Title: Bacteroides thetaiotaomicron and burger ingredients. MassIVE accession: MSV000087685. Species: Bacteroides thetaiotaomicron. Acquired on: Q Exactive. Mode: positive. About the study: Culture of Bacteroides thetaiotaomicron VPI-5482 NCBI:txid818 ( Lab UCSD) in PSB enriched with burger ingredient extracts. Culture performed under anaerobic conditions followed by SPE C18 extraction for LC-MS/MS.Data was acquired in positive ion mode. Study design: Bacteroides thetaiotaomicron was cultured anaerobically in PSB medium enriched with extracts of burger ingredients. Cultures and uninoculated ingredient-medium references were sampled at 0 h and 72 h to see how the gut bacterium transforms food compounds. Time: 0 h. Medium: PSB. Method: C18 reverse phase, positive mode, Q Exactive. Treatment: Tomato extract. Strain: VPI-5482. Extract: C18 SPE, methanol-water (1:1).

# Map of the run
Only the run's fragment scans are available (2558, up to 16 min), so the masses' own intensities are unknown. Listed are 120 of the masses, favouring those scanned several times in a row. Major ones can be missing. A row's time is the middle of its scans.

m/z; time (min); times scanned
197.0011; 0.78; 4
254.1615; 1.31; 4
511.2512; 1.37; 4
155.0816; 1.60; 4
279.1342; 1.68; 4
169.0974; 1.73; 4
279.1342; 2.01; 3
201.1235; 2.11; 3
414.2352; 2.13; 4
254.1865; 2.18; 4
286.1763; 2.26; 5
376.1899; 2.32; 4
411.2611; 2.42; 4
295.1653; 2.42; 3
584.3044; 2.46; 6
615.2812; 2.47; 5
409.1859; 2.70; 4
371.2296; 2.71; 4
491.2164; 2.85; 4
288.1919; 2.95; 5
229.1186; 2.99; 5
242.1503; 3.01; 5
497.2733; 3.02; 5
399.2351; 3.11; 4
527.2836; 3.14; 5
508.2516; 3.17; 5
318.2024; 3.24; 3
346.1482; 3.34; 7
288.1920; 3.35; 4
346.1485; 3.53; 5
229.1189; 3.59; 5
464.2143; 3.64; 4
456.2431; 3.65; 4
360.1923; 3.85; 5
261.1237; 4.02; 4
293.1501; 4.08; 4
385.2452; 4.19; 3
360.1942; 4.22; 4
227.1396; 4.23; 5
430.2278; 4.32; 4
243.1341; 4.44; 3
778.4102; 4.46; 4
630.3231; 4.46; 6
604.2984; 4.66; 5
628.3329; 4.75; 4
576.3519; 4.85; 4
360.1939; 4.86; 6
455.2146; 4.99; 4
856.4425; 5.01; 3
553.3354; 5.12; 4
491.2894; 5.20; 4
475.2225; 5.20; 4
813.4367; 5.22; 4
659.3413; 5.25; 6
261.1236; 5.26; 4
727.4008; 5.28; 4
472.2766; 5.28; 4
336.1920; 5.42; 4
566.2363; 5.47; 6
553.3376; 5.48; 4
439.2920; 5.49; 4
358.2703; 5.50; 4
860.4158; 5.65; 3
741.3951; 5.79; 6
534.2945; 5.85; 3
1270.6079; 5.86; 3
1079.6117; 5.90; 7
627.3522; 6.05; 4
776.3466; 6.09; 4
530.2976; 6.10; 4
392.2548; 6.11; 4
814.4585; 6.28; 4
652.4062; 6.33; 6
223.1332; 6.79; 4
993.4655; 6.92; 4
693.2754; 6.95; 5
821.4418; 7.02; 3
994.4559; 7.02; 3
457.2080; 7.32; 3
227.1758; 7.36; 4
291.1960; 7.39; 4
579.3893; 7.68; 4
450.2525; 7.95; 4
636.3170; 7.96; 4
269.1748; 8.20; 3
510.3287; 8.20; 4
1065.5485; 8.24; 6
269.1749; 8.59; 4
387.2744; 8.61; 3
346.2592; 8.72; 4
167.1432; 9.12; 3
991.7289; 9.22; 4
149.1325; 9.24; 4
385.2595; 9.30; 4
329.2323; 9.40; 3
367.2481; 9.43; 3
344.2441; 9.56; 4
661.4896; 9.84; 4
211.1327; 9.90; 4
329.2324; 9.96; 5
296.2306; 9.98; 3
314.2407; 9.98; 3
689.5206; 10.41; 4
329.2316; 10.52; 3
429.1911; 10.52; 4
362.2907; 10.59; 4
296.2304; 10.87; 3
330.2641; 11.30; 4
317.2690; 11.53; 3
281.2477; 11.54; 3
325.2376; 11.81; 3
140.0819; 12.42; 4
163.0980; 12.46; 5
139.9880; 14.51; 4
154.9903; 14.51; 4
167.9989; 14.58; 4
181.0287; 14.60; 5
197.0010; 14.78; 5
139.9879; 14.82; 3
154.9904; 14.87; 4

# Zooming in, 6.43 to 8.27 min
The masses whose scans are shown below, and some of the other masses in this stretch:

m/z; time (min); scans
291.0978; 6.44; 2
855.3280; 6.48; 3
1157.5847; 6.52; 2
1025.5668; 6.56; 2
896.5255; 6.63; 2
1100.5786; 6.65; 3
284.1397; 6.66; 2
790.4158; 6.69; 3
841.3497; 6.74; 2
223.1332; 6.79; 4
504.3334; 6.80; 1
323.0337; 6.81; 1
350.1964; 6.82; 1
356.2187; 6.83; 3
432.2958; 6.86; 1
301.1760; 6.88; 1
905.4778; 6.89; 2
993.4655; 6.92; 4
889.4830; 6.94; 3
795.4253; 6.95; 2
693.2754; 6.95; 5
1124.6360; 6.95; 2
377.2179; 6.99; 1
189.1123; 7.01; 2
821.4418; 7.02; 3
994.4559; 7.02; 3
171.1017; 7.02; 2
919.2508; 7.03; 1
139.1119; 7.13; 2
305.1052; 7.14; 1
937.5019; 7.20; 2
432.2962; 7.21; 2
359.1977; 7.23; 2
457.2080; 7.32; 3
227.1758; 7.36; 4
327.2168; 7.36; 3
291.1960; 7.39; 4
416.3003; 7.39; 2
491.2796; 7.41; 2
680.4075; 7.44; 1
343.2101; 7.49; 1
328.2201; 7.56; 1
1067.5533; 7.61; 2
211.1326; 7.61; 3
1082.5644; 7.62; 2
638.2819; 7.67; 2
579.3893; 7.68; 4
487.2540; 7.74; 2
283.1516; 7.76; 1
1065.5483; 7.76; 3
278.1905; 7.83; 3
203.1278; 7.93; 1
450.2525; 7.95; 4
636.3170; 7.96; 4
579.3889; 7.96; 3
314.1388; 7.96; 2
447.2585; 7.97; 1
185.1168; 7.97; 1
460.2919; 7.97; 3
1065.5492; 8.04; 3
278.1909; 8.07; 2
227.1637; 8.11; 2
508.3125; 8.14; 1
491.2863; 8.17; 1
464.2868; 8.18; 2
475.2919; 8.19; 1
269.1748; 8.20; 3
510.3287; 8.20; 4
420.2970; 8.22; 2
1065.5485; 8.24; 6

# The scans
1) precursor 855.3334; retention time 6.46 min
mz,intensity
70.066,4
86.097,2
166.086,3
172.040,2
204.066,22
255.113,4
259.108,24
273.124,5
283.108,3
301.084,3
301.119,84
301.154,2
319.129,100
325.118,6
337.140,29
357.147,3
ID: Ion formula probably C41H51N4O16+. Estimated probability 0.77.
Fragment ions: 204.066 = C11H10NO3+ | 255.113 = C15H15N2O2+ | 259.108 = C14H15N2O3+ | 273.124 = C15H17N2O3+ | 301.119 = C16H17N2O4+ | 319.129 = C16H19N2O5+ | 325.118 = C18H17N2O4+ | 337.140 = C16H21N2O6+

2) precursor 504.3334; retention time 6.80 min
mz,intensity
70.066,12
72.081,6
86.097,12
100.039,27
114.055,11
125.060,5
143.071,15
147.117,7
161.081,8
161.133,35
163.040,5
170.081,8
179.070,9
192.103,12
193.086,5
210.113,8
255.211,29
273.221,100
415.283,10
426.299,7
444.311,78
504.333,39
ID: Ion C29H46NO6+, likely [M+H]+ of C29H45NO6; structure open. Estimated probability 0.92. Class: Steroids and steroid derivatives.
Fragment ions: 70.066 = C4H8N+ | 72.081 = C4H10N+ | 86.097 = C5H12N+ | 100.039 = C4H6NO2+ | 114.055 = C5H8NO2+ | 125.060 = C7H9O2+ | 143.071 = C7H11O3+ | 147.117 = C11H15+ | 161.081 = C7H13O4+ | 161.133 = C12H17+ | 163.040 = C9H7O3+ | 170.081 = C8H12NO3+ | 179.070 = C10H11O3+ | 192.103 = C11H14NO2+ | 193.086 = C11H13O3+ | 210.113 = C11H16NO3+ | 255.211 = C19H27+ | 273.221 = C19H29O+ | 415.283 = C26H39O4+ (C3H7NO2 lost) | 444.311 = C27H42NO4+ (C2H4O2 lost) | 504.333 = C29H46NO6+ precursor
Chance of each structure for C29H45NO6 [M+H]+: CC(=O)OC1CC(C(=O)O)CNC12OC1CC3C4CCC5CC(O)CCC5(C)C4CCC3(C)C1C2C (in silico), p=0.11 | not listed, p=0.89

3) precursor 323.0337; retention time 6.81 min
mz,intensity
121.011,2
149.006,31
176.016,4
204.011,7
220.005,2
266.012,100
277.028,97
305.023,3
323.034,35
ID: Ion C13H11N2O6S+, likely [M+H]+ of C13H10N2O6S; structure open. Estimated probability 1.00. Class: Carboxylic acids and derivatives.
Fragment ions: 149.006 = C8H5OS+ | 176.016 = C9H6NOS+ | 204.011 = C10H6NO2S+ | 266.012 = C11H8NO5S+ (C2H3NO lost) | 277.028 = C12H9N2O4S+ (CH2O2 lost) | 323.034 = C13H11N2O6S+ precursor

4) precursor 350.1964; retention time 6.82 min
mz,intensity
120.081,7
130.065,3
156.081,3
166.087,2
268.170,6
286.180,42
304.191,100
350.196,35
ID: Ion C19H28NO5+, likely [M+H]+ of C19H27NO5; structure open. Estimated probability 0.92. Class: Carboxylic acids and derivatives.
Fragment ions: 120.081 = C8H10N+ | 268.170 = C18H22NO+ | 286.180 = C18H24NO2+ (CH2O2 + H2O lost) | 304.191 = C18H26NO3+ (CH2O2 lost) | 350.196 = C19H28NO5+ precursor

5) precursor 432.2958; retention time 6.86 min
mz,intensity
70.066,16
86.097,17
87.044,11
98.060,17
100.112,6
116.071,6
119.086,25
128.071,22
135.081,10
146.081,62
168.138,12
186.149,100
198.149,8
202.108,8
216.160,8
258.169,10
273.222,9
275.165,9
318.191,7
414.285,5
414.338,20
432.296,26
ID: Ion formula probably C22H42NO7+. Estimated probability 0.73.
Fragment ions: 70.066 = C4H8N+ | 86.097 = C5H12N+ | 87.044 = C4H7O2+ | 98.060 = C5H8NO+ | 100.112 = C6H14N+ | 116.071 = C5H10NO2+ | 119.086 = C9H11+ | 128.071 = C6H10NO2+ | 135.081 = C9H11O+ | 146.081 = C6H12NO3+ | 168.138 = C10H18NO+ | 186.149 = C10H20NO2+ | 198.149 = C11H20NO2+ | 202.108 = C9H16NO4+ | 216.160 = C11H22NO3+ | 258.169 = C13H24NO4+ | 273.222 = C19H29O+ | 318.191 = C15H28NO6+ | 414.285 = C22H40NO6+ (H2O lost) | 432.296 = C22H42NO7+ precursor

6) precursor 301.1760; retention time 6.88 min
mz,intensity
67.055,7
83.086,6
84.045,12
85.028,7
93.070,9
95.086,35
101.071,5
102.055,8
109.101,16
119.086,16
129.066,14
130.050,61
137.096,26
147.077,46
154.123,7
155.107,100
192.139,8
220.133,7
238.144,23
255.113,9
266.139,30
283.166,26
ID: Ion C14H25N2O5+, likely [M+H]+ of C14H24N2O5; structure open. Estimated probability 0.96. Class: Carboxylic acids and derivatives.
Fragment ions: 67.055 = C5H7+ | 83.086 = C6H11+ | 84.045 = C4H6NO+ | 85.028 = C4H5O2+ | 93.070 = C7H9+ | 95.086 = C7H11+ | 101.071 = C4H9N2O+ | 102.055 = C4H8NO2+ | 109.101 = C8H13+ | 119.086 = C9H11+ | 129.066 = C5H9N2O2+ | 130.050 = C5H8NO3+ | 137.096 = C9H13O+ | 147.077 = C5H11N2O3+ | 154.123 = C9H16NO+ | 155.107 = C9H15O2+ | 192.139 = C12H18NO+ | 220.133 = C13H18NO2+ | 238.144 = C13H20NO3+ (CH5NO2 lost) | 266.139 = C14H20NO4+ (H2O + NH3 lost) | 283.166 = C14H23N2O4+ (H2O lost)

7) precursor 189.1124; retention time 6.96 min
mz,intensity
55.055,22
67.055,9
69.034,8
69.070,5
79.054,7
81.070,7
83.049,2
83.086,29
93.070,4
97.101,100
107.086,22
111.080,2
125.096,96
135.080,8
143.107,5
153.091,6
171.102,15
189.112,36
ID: Neutral formula C9H16O4 ([M+H]+); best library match Azelaic acid, SMILES O=C(O)CCCCCCCC(=O)O. Lipid shorthand: FA 9:1;O2. Class: Fatty Acyls.
Fragment ions: 55.055 = C4H7+ | 67.055 = C5H7+ | 69.034 = C4H5O+ | 69.070 = C5H9+ | 79.054 = C6H7+ | 81.070 = C6H9+ | 83.049 = C5H7O+ | 83.086 = C6H11+ | 93.070 = C7H9+ | 97.101 = C7H13+ (C2H4O4 lost) | 107.086 = C8H11+ | 111.080 = C7H11O+ (C2H6O3 lost) | 125.096 = C8H13O+ (CH2O2 + H2O lost) | 135.080 = C9H11O+ (3 H2O lost) | 143.107 = C8H15O2+ (CH2O2 lost) | 153.091 = C9H13O2+ (2 H2O lost) | 171.102 = C9H15O3+ (H2O lost) | 189.112 = C9H17O4+ precursor

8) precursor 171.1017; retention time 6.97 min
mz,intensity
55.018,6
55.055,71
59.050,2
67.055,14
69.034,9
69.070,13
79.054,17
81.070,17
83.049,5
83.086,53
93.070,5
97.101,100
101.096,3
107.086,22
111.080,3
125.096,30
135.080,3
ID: Comes out with scan 7, and together they fit one molecule, C9H16O4, as [M+H]+ there and [M+H-H2O]+ here. That would make the ion C9H15O3+.
Fragment ions: 55.018 = C3H3O+ | 55.055 = C4H7+ | 67.055 = C5H7+ | 69.034 = C4H5O+ | 69.070 = C5H9+ | 79.054 = C6H7+ (C3H8O3 lost) | 81.070 = C6H9+ (C3H6O3 lost) | 83.049 = C5H7O+ (C4H8O2 lost) | 83.086 = C6H11+ (C3H4O3 lost) | 93.070 = C7H9+ (C2H6O3 lost) | 97.101 = C7H13+ (C2H2O3 lost) | 107.086 = C8H11+ (CH2O2 + H2O lost) | 125.096 = C8H13O+ (CH2O2 lost)

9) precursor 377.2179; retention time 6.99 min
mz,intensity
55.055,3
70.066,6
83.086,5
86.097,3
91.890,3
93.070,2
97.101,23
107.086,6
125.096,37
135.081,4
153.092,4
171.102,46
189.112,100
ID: Appears at about the same time as scan 7, and the two masses fit one molecule, C9H16O4, as [M+H]+ there and [2M+H]+ here. So this ion is probably C18H33O8+.
Fragment ions: 83.086 = C6H11+ | 97.101 = C7H13+ | 107.086 = C8H11+ | 125.096 = C8H13O+ | 135.081 = C9H11O+ | 153.092 = C9H13O2+ | 171.102 = C9H15O3+ | 189.112 = C9H17O4+

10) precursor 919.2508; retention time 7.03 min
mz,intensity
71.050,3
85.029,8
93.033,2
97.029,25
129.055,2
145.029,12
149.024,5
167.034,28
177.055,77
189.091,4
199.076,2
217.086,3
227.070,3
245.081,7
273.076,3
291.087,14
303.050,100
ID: Ion formula C42H47O23+; adduct and structure open. Estimated probability 1.00. Class: Flavonoids.
Fragment ions: 85.029 = C4H5O2+ | 97.029 = C5H5O2+ | 145.029 = C9H5O2+ | 149.024 = C8H5O3+ | 167.034 = C8H7O4+ | 177.055 = C10H9O3+ | 245.081 = C14H13O4+ | 291.087 = C15H15O6+ | 303.050 = C15H11O7+

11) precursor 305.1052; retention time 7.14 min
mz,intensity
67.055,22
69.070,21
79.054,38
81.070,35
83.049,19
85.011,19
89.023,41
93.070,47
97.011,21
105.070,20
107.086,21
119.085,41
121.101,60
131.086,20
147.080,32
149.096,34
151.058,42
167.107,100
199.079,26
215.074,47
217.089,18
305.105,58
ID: Tentative formulas, best first: C13H21O6S+, score 0.83. The first would be C13H20O6S as [M+H]+. Assuming C13H21O6S+: fragments: 217.089 C10H17O3S+, 215.074 C10H15O3S+, 199.079 C10H15O2S+, 167.107 C10H15O2+, 151.058 C9H11S+, 149.096 C10H13O+, 147.080 C10H11O+, 131.086 C10H11+, 121.101 C9H13+, 119.085 C9H11+, 107.086 C8H11+, 105.070 C8H9+, 97.011 C5H5S+, 93.070 C7H9+, 89.023 C3H5O3+, 85.011 C4H5S+, 83.049 C5H7O+, 81.070 C6H9+, 79.054 C6H7+, 69.070 C5H9+, 67.055 C5H7+.

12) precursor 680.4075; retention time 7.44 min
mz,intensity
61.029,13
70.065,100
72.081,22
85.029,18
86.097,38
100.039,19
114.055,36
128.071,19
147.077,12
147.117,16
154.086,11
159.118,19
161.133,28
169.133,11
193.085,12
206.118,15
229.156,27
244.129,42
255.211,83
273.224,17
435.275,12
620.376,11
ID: Fragments with one fitting formula: 161.133 C12H17+, 159.118 C12H15+, 154.086 C8H12NO2+, 147.117 C11H15+, 147.077 C5H11N2O3+, 128.071 C6H10NO2+, 114.055 C5H8NO2+, 100.039 C4H6NO2+, 86.097 C5H12N+, 85.029 C4H5O2+, 72.081 C4H10N+, 70.065 C4H8N+, 61.029 C2H5O2+. Commonly read as 86.097 (leucine or isoleucine immonium), 70.065 (proline immonium), though other structures fit.

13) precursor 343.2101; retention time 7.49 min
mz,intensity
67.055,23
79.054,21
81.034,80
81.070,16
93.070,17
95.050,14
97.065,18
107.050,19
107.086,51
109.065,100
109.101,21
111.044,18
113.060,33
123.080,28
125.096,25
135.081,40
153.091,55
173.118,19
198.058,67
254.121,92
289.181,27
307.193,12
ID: Fragments with one fitting formula: 173.118 C9H17O3+, 135.081 C9H11O+, 125.096 C8H13O+, 123.080 C8H11O+, 113.060 C6H9O2+, 111.044 C6H7O2+, 109.101 C8H13+, 109.065 C7H9O+, 107.086 C8H11+, 107.050 C7H7O+, 97.065 C6H9O+, 95.050 C6H7O+, 93.070 C7H9+, 81.070 C6H9+, 81.034 C5H5O+, 79.054 C6H7+, 67.055 C5H7+.

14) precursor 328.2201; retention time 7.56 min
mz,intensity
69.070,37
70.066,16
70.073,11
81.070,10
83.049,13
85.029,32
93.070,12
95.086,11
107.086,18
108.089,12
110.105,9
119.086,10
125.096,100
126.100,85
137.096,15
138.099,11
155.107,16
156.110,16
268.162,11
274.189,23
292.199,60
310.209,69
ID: Precursor loses H2O to 310.209, 2 H2O to 292.199, 3 H2O to 274.189. Fragments with one fitting formula: 125.096 C8H13O+, 119.086 C9H11+, 107.086 C8H11+, 95.086 C7H11+, 93.070 C7H9+, 85.029 C4H5O2+, 83.049 C5H7O+, 81.070 C6H9+, 70.066 C4H8N+, 69.070 C5H9+. Commonly read as 70.066 (proline immonium), though other structures fit.

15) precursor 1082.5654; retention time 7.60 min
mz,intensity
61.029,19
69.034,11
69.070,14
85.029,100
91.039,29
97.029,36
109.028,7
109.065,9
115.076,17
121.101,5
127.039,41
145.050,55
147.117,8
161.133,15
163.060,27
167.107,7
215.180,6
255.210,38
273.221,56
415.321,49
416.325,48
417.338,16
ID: Fragments with one fitting formula: 161.133 C12H17+, 147.117 C11H15+, 127.039 C6H7O3+, 121.101 C9H13+, 115.076 C6H11O2+, 109.065 C7H9O+, 109.028 C6H5O2+, 97.029 C5H5O2+, 91.039 C3H7O3+, 85.029 C4H5O2+, 69.070 C5H9+, 69.034 C4H5O+, 61.029 C2H5O2+.

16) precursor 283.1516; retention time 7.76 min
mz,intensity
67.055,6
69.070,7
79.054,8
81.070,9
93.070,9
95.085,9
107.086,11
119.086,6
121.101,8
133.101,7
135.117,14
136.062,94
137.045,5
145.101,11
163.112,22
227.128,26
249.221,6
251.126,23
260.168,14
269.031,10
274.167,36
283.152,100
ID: Precursor loses CH4O to 251.126. Fragments with one fitting formula: 145.101 C11H13+, 136.062 C5H6N5+, 133.101 C10H13+, 121.101 C9H13+, 119.086 C9H11+, 107.086 C8H11+, 95.085 C7H11+, 93.070 C7H9+, 81.070 C6H9+, 79.054 C6H7+, 69.070 C5H9+, 67.055 C5H7+. Commonly read as 136.062 (protonated adenine), though other structures fit.

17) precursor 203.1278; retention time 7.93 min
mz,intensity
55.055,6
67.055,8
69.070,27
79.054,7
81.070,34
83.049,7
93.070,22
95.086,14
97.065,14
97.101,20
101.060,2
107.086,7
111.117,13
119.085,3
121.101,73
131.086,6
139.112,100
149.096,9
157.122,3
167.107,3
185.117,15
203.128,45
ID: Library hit: Sebacic acid; C10H18O4; [M+H]+; O=C(O)CCCCCCCCC(=O)O. (Lipids and lipid-like molecules > Fatty Acyls).
Fragment ions: 55.055 = C4H7+ | 67.055 = C5H7+ | 69.070 = C5H9+ | 79.054 = C6H7+ | 81.070 = C6H9+ | 83.049 = C5H7O+ | 93.070 = C7H9+ | 95.086 = C7H11+ | 97.065 = C6H9O+ | 97.101 = C7H13+ | 107.086 = C8H11+ | 111.117 = C8H15+ (C2H4O4 lost) | 121.101 = C9H13+ | 131.086 = C10H11+ | 139.112 = C9H15O+ (CH2O2 + H2O lost) | 149.096 = C10H13O+ (3 H2O lost) | 203.128 = C10H19O4+ precursor

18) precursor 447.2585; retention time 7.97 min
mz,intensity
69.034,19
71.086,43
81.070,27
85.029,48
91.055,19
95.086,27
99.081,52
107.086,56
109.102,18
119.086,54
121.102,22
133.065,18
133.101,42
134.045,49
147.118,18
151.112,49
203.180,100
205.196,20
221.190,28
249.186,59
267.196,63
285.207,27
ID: Ion formula probably C22H39O9+. Estimated probability 0.54.
Fragment ions: 69.034 = C4H5O+ | 71.086 = C5H11+ | 81.070 = C6H9+ | 85.029 = C4H5O2+ | 91.055 = C7H7+ | 95.086 = C7H11+ | 99.081 = C6H11O+ | 107.086 = C8H11+ | 109.102 = C8H13+ | 119.086 = C9H11+ | 121.102 = C9H13+ | 133.065 = C9H9O+ | 133.101 = C10H13+ | 147.118 = C11H15+ | 151.112 = C10H15O+ | 203.180 = C15H23+ | 221.190 = C15H25O+ | 249.186 = C16H25O2+ | 267.196 = C16H27O3+ | 285.207 = C16H29O4+

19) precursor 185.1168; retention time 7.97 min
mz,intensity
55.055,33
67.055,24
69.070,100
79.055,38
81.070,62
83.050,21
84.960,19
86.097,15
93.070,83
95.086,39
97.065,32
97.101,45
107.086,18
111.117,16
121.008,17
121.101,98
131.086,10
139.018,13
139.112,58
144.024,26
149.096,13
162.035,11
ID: Comes out with scan 17, and together they fit one molecule, C10H18O4, as [M+H]+ there and [M+H-H2O]+ here. From this scan alone: Precursor loses 2 H2O to 149.096, CH2O2 to 139.112, CH2O2 + H2O to 121.101, C2H2O3 to 111.117. Fragments with one fitting formula: 139.112 C9H15O+, 121.101 C9H13+, 111.117 C8H15+, 107.086 C8H11+, 97.101 C7H13+, 97.065 C6H9O+, 95.086 C7H11+, 93.070 C7H9+, 83.050 C5H7O+, 81.070 C6H9+, 79.055 C6H7+, 69.070 C5H9+, 67.055 C5H7+, 55.055 C4H7+.

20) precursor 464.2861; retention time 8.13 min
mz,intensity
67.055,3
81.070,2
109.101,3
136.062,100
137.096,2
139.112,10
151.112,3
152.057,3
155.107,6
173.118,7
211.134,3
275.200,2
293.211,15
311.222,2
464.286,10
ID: Ion C23H38N5O5+, likely [M+H]+ of C23H37N5O5; structure open. Estimated probability 0.71.
Fragment ions: 136.062 = C5H6N5+ | 139.112 = C9H15O+ | 155.107 = C9H15O2+ | 173.118 = C9H17O3+ | 293.211 = C18H29O3+ | 464.286 = C23H38N5O5+ precursor

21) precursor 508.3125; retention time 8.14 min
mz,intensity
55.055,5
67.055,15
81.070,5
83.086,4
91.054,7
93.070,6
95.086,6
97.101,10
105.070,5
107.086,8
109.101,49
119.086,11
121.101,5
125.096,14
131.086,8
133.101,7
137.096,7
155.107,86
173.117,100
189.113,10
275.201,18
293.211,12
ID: Ion formula probably C24H46NO10+. Estimated probability 0.78.
Fragment ions: 55.055 = C4H7+ | 67.055 = C5H7+ | 81.070 = C6H9+ | 83.086 = C6H11+ | 91.054 = C7H7+ | 93.070 = C7H9+ | 95.086 = C7H11+ | 97.101 = C7H13+ | 105.070 = C8H9+ | 107.086 = C8H11+ | 109.101 = C8H13+ | 119.086 = C9H11+ | 121.101 = C9H13+ | 125.096 = C8H13O+ | 131.086 = C10H11+ | 133.101 = C10H13+ | 137.096 = C9H13O+ | 155.107 = C9H15O2+ | 173.117 = C9H17O3+ | 189.113 = C9H17O4+ | 275.201 = C18H27O2+

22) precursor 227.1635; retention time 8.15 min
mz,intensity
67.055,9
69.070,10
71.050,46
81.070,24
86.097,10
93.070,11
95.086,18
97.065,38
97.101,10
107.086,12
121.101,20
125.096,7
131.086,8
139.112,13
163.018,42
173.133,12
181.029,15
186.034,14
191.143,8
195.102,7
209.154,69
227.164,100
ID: Precursor loses H2O to 209.154, 2 H2O to 191.143, 3 H2O to 173.133. Fragments with one fitting formula: 139.112 C9H15O+, 125.096 C8H13O+, 121.101 C9H13+, 107.086 C8H11+, 97.101 C7H13+, 97.065 C6H9O+, 95.086 C7H11+, 93.070 C7H9+, 81.070 C6H9+, 71.050 C4H7O+, 69.070 C5H9+, 67.055 C5H7+.

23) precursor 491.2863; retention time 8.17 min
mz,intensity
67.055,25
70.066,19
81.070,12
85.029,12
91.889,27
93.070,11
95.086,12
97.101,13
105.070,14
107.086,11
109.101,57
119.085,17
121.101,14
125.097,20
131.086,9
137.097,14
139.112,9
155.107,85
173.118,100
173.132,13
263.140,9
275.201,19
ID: Fragments with one fitting formula: 173.132 C13H17+, 173.118 C9H17O3+, 155.107 C9H15O2+, 139.112 C9H15O+, 137.097 C9H13O+, 131.086 C10H11+, 125.097 C8H13O+, 121.101 C9H13+, 119.085 C9H11+, 109.101 C8H13+, 107.086 C8H11+, 105.070 C8H9+, 97.101 C7H13+, 95.086 C7H11+, 93.070 C7H9+, 85.029 C4H5O2+, 81.070 C6H9+, 70.066 C4H8N+, 67.055 C5H7+. Commonly read as 70.066 (proline immonium), though other structures fit.

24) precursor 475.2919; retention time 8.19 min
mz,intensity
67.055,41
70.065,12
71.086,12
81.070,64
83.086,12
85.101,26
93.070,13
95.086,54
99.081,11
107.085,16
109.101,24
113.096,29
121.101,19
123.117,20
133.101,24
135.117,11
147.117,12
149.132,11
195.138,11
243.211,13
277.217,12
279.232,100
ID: Tentative formulas, best first: C25H39N4O5+, score 0.11. Fragments with one fitting formula: 149.132 C11H17+, 147.117 C11H15+, 135.117 C10H15+, 133.101 C10H13+, 123.117 C9H15+, 121.101 C9H13+, 113.096 C7H13O+, 109.101 C8H13+, 107.085 C8H11+, 99.081 C6H11O+, 95.086 C7H11+, 93.070 C7H9+, 85.101 C6H13+, 83.086 C6H11+, 81.070 C6H9+, 71.086 C5H11+, 70.065 C4H8N+, 67.055 C5H7+.

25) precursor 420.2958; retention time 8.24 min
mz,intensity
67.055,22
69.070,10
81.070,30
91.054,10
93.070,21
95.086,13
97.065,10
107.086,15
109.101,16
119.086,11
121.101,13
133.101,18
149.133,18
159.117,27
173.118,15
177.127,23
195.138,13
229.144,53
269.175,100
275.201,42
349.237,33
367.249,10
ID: Ion C21H42NO7+, likely [M+NH4]+ of C21H38O7; structure open. Estimated probability 0.81.
Fragment ions: 67.055 = C5H7+ | 69.070 = C5H9+ | 81.070 = C6H9+ | 91.054 = C7H7+ | 93.070 = C7H9+ | 95.086 = C7H11+ | 97.065 = C6H9O+ | 107.086 = C8H11+ | 109.101 = C8H13+ | 119.086 = C9H11+ | 121.101 = C9H13+ | 133.101 = C10H13+ | 149.133 = C11H17+ | 159.117 = C12H15+ | 173.118 = C9H17O3+ | 177.127 = C12H17O+ | 195.138 = C12H19O2+ | 229.144 = C12H21O4+ | 275.201 = C18H27O2+ | 349.237 = C21H33O4+ | 367.249 = C21H35O5+ (2 H2O + NH3 lost)

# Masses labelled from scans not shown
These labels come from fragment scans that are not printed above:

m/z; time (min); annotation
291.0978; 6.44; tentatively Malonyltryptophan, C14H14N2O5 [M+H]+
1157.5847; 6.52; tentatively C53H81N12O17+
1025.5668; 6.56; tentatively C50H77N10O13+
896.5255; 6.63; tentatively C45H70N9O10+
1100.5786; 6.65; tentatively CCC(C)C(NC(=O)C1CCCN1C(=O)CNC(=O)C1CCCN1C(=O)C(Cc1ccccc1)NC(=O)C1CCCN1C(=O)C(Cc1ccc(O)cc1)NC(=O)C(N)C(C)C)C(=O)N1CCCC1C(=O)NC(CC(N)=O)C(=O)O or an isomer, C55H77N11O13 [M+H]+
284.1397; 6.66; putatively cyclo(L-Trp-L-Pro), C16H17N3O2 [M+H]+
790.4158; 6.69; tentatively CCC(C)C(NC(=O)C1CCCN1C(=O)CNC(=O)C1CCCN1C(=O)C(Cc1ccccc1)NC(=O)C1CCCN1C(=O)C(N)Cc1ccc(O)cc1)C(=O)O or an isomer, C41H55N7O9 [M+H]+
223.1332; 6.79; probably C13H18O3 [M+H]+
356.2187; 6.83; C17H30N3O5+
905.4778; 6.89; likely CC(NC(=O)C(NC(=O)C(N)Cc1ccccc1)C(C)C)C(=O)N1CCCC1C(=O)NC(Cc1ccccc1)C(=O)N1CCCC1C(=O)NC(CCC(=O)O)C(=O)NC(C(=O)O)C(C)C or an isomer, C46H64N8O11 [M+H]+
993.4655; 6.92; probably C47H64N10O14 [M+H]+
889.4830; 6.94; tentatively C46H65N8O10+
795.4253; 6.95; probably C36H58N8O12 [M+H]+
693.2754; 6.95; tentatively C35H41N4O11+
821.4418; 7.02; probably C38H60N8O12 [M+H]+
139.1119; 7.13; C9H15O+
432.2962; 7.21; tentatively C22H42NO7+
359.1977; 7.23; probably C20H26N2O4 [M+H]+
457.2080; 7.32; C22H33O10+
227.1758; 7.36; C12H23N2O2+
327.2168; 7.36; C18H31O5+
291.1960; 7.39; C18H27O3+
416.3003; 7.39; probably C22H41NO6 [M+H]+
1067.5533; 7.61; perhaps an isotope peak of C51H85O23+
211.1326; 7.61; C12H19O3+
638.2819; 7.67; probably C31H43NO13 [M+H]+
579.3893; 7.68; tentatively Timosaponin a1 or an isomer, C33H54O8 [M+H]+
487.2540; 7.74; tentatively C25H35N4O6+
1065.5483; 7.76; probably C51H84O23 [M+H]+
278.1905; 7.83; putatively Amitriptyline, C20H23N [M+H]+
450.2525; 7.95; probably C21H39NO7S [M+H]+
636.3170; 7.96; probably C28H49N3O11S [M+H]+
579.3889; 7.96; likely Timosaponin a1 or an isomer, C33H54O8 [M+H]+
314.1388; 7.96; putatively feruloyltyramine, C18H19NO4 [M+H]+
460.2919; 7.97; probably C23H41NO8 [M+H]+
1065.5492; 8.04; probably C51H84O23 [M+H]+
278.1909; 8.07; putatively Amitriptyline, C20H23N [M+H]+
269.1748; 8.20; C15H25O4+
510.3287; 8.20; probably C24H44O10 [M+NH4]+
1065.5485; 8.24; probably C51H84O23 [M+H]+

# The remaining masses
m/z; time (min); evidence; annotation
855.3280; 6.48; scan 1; tentatively C41H51N4O16+
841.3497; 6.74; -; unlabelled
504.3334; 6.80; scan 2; probably C29H45NO6 [M+H]+
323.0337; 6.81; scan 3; probably C13H10N2O6S [M+H]+
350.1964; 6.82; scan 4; probably C19H27NO5 [M+H]+
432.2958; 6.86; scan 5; tentatively C22H42NO7+
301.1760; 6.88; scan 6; probably C14H24N2O5 [M+H]+
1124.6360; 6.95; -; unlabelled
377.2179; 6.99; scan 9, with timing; probably [2M+H]+ of the molecule that gives 189.1123 (putatively Azelaic acid)
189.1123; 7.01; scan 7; putatively Azelaic acid, C9H16O4 [M+H]+
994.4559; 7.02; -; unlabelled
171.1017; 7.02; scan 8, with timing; probably [M+H-H2O]+ of the molecule that gives 189.1123 (putatively Azelaic acid)
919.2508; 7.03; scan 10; C42H47O23+
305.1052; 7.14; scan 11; unlabelled
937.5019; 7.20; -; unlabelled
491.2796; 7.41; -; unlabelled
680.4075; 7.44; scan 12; unlabelled
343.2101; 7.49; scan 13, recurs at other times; unlabelled (perhaps background, or a peak's tail)
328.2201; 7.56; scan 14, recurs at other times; unlabelled (perhaps background, or a peak's tail)
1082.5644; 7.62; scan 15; unlabelled
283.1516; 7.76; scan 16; unlabelled
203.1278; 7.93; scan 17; putatively Sebacic acid, C10H18O4 [M+H]+
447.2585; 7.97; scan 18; tentatively C22H39O9+
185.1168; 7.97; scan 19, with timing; probably [M+H-H2O]+ of the molecule that gives 203.1278 (putatively Sebacic acid)
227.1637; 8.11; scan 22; unlabelled
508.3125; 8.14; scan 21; tentatively C24H46NO10+
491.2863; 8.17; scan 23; unlabelled
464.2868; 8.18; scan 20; probably C23H37N5O5 [M+H]+
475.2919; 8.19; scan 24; unlabelled
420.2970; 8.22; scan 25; probably C21H38O7 [M+NH4]+

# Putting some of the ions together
- At 7.01 min, 3 masses probably come from one molecule, putatively Azelaic acid (C9H16O4): 189.1123 [M+H]+, 171.1017 [M+H-H2O]+ and 377.2179 [2M+H]+.
- At 7.93 min, 2 masses probably come from one molecule, putatively Sebacic acid (C10H18O4): 203.1278 [M+H]+ and 185.1168 [M+H-H2O]+.